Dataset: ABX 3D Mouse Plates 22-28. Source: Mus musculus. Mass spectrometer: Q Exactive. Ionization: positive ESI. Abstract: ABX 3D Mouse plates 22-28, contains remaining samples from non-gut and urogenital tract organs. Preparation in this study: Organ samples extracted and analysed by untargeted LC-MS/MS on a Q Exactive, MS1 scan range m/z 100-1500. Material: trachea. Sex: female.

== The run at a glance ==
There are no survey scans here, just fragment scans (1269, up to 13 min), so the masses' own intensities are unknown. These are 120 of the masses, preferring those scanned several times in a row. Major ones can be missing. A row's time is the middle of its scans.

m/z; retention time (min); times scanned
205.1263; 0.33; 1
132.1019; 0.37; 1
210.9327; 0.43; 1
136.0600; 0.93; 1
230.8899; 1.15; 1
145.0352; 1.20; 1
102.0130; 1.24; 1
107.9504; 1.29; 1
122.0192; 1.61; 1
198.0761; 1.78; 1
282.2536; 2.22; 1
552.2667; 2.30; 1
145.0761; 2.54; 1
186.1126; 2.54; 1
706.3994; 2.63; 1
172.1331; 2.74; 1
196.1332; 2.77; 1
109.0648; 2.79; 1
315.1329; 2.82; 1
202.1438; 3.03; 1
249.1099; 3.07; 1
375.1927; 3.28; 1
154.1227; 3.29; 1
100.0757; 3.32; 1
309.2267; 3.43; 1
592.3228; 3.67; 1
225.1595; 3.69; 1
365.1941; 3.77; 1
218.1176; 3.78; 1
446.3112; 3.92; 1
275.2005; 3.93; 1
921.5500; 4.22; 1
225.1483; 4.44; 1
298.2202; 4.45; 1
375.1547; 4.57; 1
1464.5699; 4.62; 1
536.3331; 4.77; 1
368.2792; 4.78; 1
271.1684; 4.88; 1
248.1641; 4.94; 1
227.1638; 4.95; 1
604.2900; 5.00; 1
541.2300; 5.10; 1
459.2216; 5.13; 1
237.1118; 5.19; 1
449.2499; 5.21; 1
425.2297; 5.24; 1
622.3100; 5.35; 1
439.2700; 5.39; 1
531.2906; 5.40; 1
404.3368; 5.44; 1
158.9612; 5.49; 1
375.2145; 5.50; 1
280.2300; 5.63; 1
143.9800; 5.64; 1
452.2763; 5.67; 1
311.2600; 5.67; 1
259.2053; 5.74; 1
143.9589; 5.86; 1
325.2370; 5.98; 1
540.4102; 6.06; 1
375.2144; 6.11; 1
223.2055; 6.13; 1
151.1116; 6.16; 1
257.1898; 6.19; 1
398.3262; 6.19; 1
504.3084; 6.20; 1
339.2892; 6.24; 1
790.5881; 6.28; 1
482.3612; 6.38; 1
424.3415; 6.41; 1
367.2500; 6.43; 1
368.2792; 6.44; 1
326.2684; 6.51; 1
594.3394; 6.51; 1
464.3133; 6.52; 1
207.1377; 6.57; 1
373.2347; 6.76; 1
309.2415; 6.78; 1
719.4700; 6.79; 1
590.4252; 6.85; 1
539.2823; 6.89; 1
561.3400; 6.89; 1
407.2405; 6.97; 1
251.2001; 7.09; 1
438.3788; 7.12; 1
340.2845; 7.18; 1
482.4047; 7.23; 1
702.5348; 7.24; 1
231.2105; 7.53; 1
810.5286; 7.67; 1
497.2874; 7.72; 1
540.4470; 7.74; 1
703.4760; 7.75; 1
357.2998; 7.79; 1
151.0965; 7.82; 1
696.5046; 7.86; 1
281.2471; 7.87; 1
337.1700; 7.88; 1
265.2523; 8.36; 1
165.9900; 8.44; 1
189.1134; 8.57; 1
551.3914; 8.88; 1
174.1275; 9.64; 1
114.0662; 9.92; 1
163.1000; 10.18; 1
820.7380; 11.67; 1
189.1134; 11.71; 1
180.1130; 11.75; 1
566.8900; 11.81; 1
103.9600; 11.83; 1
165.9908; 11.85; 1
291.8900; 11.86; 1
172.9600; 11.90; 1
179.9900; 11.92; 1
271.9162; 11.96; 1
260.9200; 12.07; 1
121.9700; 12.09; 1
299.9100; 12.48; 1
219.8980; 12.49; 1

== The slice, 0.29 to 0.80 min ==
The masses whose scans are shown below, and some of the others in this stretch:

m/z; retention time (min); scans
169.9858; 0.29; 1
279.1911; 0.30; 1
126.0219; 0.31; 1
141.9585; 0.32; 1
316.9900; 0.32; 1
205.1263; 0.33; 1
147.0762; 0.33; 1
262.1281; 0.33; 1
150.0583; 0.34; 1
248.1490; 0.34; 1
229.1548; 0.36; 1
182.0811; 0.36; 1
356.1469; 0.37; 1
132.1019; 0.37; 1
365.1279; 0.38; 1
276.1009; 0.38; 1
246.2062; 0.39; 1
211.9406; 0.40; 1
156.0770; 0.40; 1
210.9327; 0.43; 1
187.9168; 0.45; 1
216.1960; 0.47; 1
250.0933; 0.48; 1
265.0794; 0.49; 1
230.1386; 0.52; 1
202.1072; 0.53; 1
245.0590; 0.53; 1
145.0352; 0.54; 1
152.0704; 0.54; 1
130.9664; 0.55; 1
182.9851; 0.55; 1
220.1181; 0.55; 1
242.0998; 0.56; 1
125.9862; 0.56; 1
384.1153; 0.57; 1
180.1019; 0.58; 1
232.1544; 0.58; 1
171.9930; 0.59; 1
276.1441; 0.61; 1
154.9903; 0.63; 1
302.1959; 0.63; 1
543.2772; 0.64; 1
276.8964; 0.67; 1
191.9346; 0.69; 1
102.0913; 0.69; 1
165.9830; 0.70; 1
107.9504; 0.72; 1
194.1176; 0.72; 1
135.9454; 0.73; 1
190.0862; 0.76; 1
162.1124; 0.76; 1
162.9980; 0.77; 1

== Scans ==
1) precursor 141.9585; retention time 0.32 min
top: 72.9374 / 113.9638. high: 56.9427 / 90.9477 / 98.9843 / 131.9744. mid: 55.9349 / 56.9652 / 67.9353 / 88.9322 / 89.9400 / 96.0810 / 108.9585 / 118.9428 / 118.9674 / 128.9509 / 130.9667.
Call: Likely inorganic or metal-containing ion.

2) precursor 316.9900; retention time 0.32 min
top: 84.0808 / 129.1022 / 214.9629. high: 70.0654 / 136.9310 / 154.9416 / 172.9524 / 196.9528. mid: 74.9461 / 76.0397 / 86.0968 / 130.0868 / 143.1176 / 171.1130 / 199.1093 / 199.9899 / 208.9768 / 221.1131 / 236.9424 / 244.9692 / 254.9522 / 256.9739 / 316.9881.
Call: Likely inorganic or metal-containing ion. A better scan would help confirm this.

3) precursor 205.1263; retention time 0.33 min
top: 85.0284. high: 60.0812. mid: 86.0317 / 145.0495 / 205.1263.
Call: The ion is C9H18NO4+. Class: Carboxylic acids and derivatives. The selected precursor is its M+1 isotope peak.

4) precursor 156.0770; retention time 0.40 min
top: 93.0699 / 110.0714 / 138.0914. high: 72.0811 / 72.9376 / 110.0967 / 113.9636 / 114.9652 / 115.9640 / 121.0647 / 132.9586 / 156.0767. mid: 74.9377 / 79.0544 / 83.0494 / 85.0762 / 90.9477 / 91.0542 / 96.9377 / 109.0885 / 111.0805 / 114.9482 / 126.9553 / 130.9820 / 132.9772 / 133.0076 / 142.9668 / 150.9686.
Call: Tentative composition C6H10N3O2+. A better scan would help confirm this.

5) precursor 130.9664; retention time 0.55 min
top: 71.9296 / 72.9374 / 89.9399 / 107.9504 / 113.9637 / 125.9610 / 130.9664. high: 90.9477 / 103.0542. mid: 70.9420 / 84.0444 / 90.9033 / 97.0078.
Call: Likely inorganic or metal-containing ion.

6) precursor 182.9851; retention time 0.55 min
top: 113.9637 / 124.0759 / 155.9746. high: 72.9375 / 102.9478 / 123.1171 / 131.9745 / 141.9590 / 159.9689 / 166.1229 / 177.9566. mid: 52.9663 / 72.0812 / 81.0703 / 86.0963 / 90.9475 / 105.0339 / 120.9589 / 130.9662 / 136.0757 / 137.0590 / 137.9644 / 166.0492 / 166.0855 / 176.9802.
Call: Likely inorganic or metal-containing ion.

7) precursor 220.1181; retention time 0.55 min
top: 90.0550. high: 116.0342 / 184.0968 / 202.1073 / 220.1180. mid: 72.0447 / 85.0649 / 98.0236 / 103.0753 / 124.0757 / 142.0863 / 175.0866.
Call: pantothenic acid, C9H17NO5, [M+H]+, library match (level 2). SMILES CC(C)(CO)C(O)C(=O)NCCC(=O)O. Belongs to Organic oxygen compounds / Organooxygen compounds.
Peak formulas, by exact mass:
72.0447: C3H6NO+
85.0649: C5H9O+
90.0550: C3H8NO2+
98.0236: C4H4NO2+
103.0753: C5H11O2+ from *C(O)C(C)(C)CO
116.0342: C4H6NO3+ from *C(=O)NCCC(=O)O
124.0757: C7H10NO+
142.0863: C7H12NO2+
184.0968: C9H14NO3+
202.1073: C9H16NO4+
220.1180: C9H18NO5+ precursor

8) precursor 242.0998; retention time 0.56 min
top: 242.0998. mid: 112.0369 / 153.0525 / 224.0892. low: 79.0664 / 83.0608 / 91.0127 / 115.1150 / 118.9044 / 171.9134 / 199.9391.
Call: Appears at about the same time as scan 7, and together they fit one molecule, C9H17NO5, as [M+H]+ there and [M+Na]+ here. Tentatively pantothenic acid, CC(C)(CO)C(O)C(=O)NCCC(=O)O or a related isomer (C9H17NO5, [M+Na]+). A better scan would help confirm this.
Candidates for C9H17NO5 [M+Na]+, with the chance of each:
pantothenic acid, CC(C)(CO)C(O)C(=O)NCCC(=O)O (27%)
other (73%)
Peak formulas, by exact mass:
112.0369: C3H7NNaO2+
153.0525: C6H10NaO3+
224.0892: C9H15NNaO4+
242.0998: C9H17NNaO5+ precursor

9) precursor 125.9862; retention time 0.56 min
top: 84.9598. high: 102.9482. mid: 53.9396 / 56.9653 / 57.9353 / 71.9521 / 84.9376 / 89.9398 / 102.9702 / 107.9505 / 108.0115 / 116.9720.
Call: Likely inorganic or metal-containing ion.

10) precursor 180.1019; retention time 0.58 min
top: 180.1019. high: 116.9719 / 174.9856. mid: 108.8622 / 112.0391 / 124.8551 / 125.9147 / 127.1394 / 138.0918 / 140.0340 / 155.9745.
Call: Ion C10H14NO2+, likely [M+H]+ of C10H13NO2; structure open.

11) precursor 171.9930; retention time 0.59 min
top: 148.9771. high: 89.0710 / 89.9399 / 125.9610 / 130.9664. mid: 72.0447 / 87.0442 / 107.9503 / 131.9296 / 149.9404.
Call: Likely inorganic or metal-containing ion.

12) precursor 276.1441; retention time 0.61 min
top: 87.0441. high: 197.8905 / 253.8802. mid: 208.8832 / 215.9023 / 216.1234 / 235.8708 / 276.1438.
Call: [M+H]+ of C12H21NO6, probably 2-[bis(2-acetyloxyethyl)amino]ethyl acetate, CC(=O)OCCN(CCOC(C)=O)CCOC(C)=O.
Candidates for C12H21NO6 [M+H]+, with the chance of each:
2-[bis(2-acetyloxyethyl)amino]ethyl acetate, CC(=O)OCCN(CCOC(C)=O)CCOC(C)=O (74%)
other (26%)
Peak formulas, by exact mass:
87.0441: C4H7O2+ from *CCOC(C)=O
216.1234: C10H18NO4+ from *CCN(CCOC(C)=O)CCOC(C)=O
276.1438: C12H22NO6+ precursor

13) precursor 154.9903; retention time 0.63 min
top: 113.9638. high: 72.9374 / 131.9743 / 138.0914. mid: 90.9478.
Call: Likely inorganic or metal-containing ion.

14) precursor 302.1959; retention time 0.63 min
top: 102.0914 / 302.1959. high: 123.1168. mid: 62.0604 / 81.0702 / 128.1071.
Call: [M+H]+ of C15H27NO5; best candidate, uncertain: CC1(C)CC(OC(=O)CCC(=O)O)CC(C)(C)N1CCO.
Candidates for C15H27NO5 [M+H]+, with the chance of each:
CC1(C)CC(OC(=O)CCC(=O)O)CC(C)(C)N1CCO (66%)
CC1(C)CC(O)CC(C)(C)N1CCOC(=O)CCC(=O)O (5%)
CCON1C(C)(C)CC(OC(=O)CCC(=O)O)CC1(C)C (4%)
CC(O)N1C(C)(C)CC(OC(=O)CCC(=O)O)CC1(C)C (3%)
other (22%)
Peak formulas, by exact mass:
62.0604: C2H8NO+
81.0702: C6H9+
102.0914: C5H12NO+
123.1168: C9H15+
128.1071: C7H14NO+
302.1959: C15H28NO5+ precursor

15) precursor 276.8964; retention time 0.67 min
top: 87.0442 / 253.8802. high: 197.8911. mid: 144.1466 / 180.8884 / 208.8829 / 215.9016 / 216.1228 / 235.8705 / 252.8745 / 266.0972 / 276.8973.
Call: Likely inorganic or metal-containing ion. A better scan would help confirm this.

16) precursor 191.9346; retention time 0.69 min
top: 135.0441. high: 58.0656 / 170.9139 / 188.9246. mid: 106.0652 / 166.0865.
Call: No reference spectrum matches. Formula: undetermined.

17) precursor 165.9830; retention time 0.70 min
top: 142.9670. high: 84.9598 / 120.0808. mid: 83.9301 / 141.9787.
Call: Likely inorganic or metal-containing ion.

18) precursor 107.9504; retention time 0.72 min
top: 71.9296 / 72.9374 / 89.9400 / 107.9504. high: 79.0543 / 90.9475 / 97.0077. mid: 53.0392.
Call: Likely inorganic or metal-containing ion.

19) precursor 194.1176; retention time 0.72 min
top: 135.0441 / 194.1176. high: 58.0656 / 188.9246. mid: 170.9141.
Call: Tentatively (4-carboxyphenyl)methyl-trimethylazanium, C[N+](C)(C)Cc1ccc(C(=O)O)cc1 or a related isomer (C11H16NO2, [M]+). Class: Benzene and substituted derivatives.
Candidates for C11H16NO2 [M]+, with the chance of each:
(4-carboxyphenyl)methyl-trimethylazanium, C[N+](C)(C)Cc1ccc(C(=O)O)cc1 (39%)
(3-carboxyphenyl)methyl-trimethylazanium, C[N+](C)(C)Cc1cccc(C(=O)O)c1 (3%)
other (58%)
Peak formulas, by exact mass:
58.0656: C3H8N+
135.0441: C8H7O2+
194.1176: C11H16NO2+ precursor

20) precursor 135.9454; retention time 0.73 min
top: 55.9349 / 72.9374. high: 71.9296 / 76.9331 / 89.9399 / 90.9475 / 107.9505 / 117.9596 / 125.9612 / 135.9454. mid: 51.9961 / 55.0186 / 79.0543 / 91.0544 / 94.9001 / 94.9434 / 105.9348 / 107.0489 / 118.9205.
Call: Likely inorganic or metal-containing ion.

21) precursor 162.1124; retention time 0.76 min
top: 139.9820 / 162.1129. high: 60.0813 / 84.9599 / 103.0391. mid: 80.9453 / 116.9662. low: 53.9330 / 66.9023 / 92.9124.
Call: The ion is C7H16NO3+.

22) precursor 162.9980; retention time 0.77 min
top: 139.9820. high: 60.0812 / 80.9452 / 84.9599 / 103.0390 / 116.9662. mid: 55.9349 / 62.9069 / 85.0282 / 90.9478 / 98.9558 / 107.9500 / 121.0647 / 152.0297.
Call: Likely inorganic or metal-containing ion.

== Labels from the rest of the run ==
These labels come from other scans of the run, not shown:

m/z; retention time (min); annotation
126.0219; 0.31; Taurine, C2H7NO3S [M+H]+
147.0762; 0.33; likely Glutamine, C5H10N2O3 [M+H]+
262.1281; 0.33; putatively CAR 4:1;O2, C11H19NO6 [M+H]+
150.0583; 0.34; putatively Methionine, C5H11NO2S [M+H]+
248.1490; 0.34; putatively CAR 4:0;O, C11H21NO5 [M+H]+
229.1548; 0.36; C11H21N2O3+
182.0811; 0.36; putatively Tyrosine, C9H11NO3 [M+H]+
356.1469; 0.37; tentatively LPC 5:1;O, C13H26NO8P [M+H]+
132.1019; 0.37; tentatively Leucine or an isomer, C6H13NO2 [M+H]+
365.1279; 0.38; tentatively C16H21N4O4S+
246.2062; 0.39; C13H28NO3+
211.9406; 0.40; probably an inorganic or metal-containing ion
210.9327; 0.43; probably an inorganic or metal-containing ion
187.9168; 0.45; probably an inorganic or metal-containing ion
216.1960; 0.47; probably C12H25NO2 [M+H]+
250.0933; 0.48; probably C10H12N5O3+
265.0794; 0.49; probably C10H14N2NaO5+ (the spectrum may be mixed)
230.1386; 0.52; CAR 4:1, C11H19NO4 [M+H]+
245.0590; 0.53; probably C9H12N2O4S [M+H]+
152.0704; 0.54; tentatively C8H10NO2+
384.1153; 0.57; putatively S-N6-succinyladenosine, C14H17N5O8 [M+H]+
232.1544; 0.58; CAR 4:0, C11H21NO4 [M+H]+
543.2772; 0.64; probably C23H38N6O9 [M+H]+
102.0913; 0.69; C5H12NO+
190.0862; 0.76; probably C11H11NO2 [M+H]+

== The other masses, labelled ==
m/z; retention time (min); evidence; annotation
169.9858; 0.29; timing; probably [M+2Na-H]+ of the molecule that gives 126.0219 (Taurine)
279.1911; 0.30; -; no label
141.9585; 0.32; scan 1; probably an inorganic or metal-containing ion
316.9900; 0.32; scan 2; probably an inorganic or metal-containing ion
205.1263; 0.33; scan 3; perhaps an isotope peak of C9H18NO4+
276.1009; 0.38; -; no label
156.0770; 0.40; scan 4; tentatively C6H10N3O2+
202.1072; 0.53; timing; probably [M+H-H2O]+ of the molecule that gives 220.1181 (putatively pantothenic acid)
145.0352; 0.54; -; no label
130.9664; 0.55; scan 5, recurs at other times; probably an inorganic or metal-containing ion (perhaps background, or a peak's tail)
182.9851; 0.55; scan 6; probably an inorganic or metal-containing ion
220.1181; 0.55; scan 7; putatively pantothenic acid, C9H17NO5 [M+H]+
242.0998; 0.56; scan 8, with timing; probably [M+Na]+ of the molecule that gives 220.1181 (putatively pantothenic acid)
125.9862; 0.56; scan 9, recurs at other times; probably an inorganic or metal-containing ion (perhaps background, or a peak's tail)
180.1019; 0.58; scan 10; probably C10H13NO2 [M+H]+
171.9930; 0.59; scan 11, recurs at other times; probably an inorganic or metal-containing ion (perhaps background, or a peak's tail)
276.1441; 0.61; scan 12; likely 2-[bis(2-acetyloxyethyl)amino]ethyl acetate, C12H21NO6 [M+H]+, usually a lab contaminant
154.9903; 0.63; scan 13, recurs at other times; probably an inorganic or metal-containing ion (perhaps background, or a peak's tail)
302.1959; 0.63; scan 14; tentatively CC1(C)CC(OC(=O)CCC(=O)O)CC(C)(C)N1CCO, C15H27NO5 [M+H]+, usually a lab contaminant
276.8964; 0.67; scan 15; probably an inorganic or metal-containing ion
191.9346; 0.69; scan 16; no label
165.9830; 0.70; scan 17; probably an inorganic or metal-containing ion
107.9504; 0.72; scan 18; probably an inorganic or metal-containing ion
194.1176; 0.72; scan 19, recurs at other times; tentatively (4-carboxyphenyl)methyl-trimethylazanium or an isomer, C11H16NO2 [M]+, usually a lab contaminant (perhaps background, or a peak's tail)
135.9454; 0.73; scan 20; probably an inorganic or metal-containing ion
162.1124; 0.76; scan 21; probably C7H16NO3+
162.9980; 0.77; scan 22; probably an inorganic or metal-containing ion

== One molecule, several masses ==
- At 0.31 min, 2 masses probably come from one molecule, Taurine (C2H7NO3S): 126.0219 [M+H]+ and 169.9858 [M+2Na-H]+.
- At 0.55 min, 3 masses probably come from one molecule, putatively pantothenic acid (C9H17NO5): 220.1181 [M+H]+, 242.0998 [M+Na]+ and 202.1072 [M+H-H2O]+.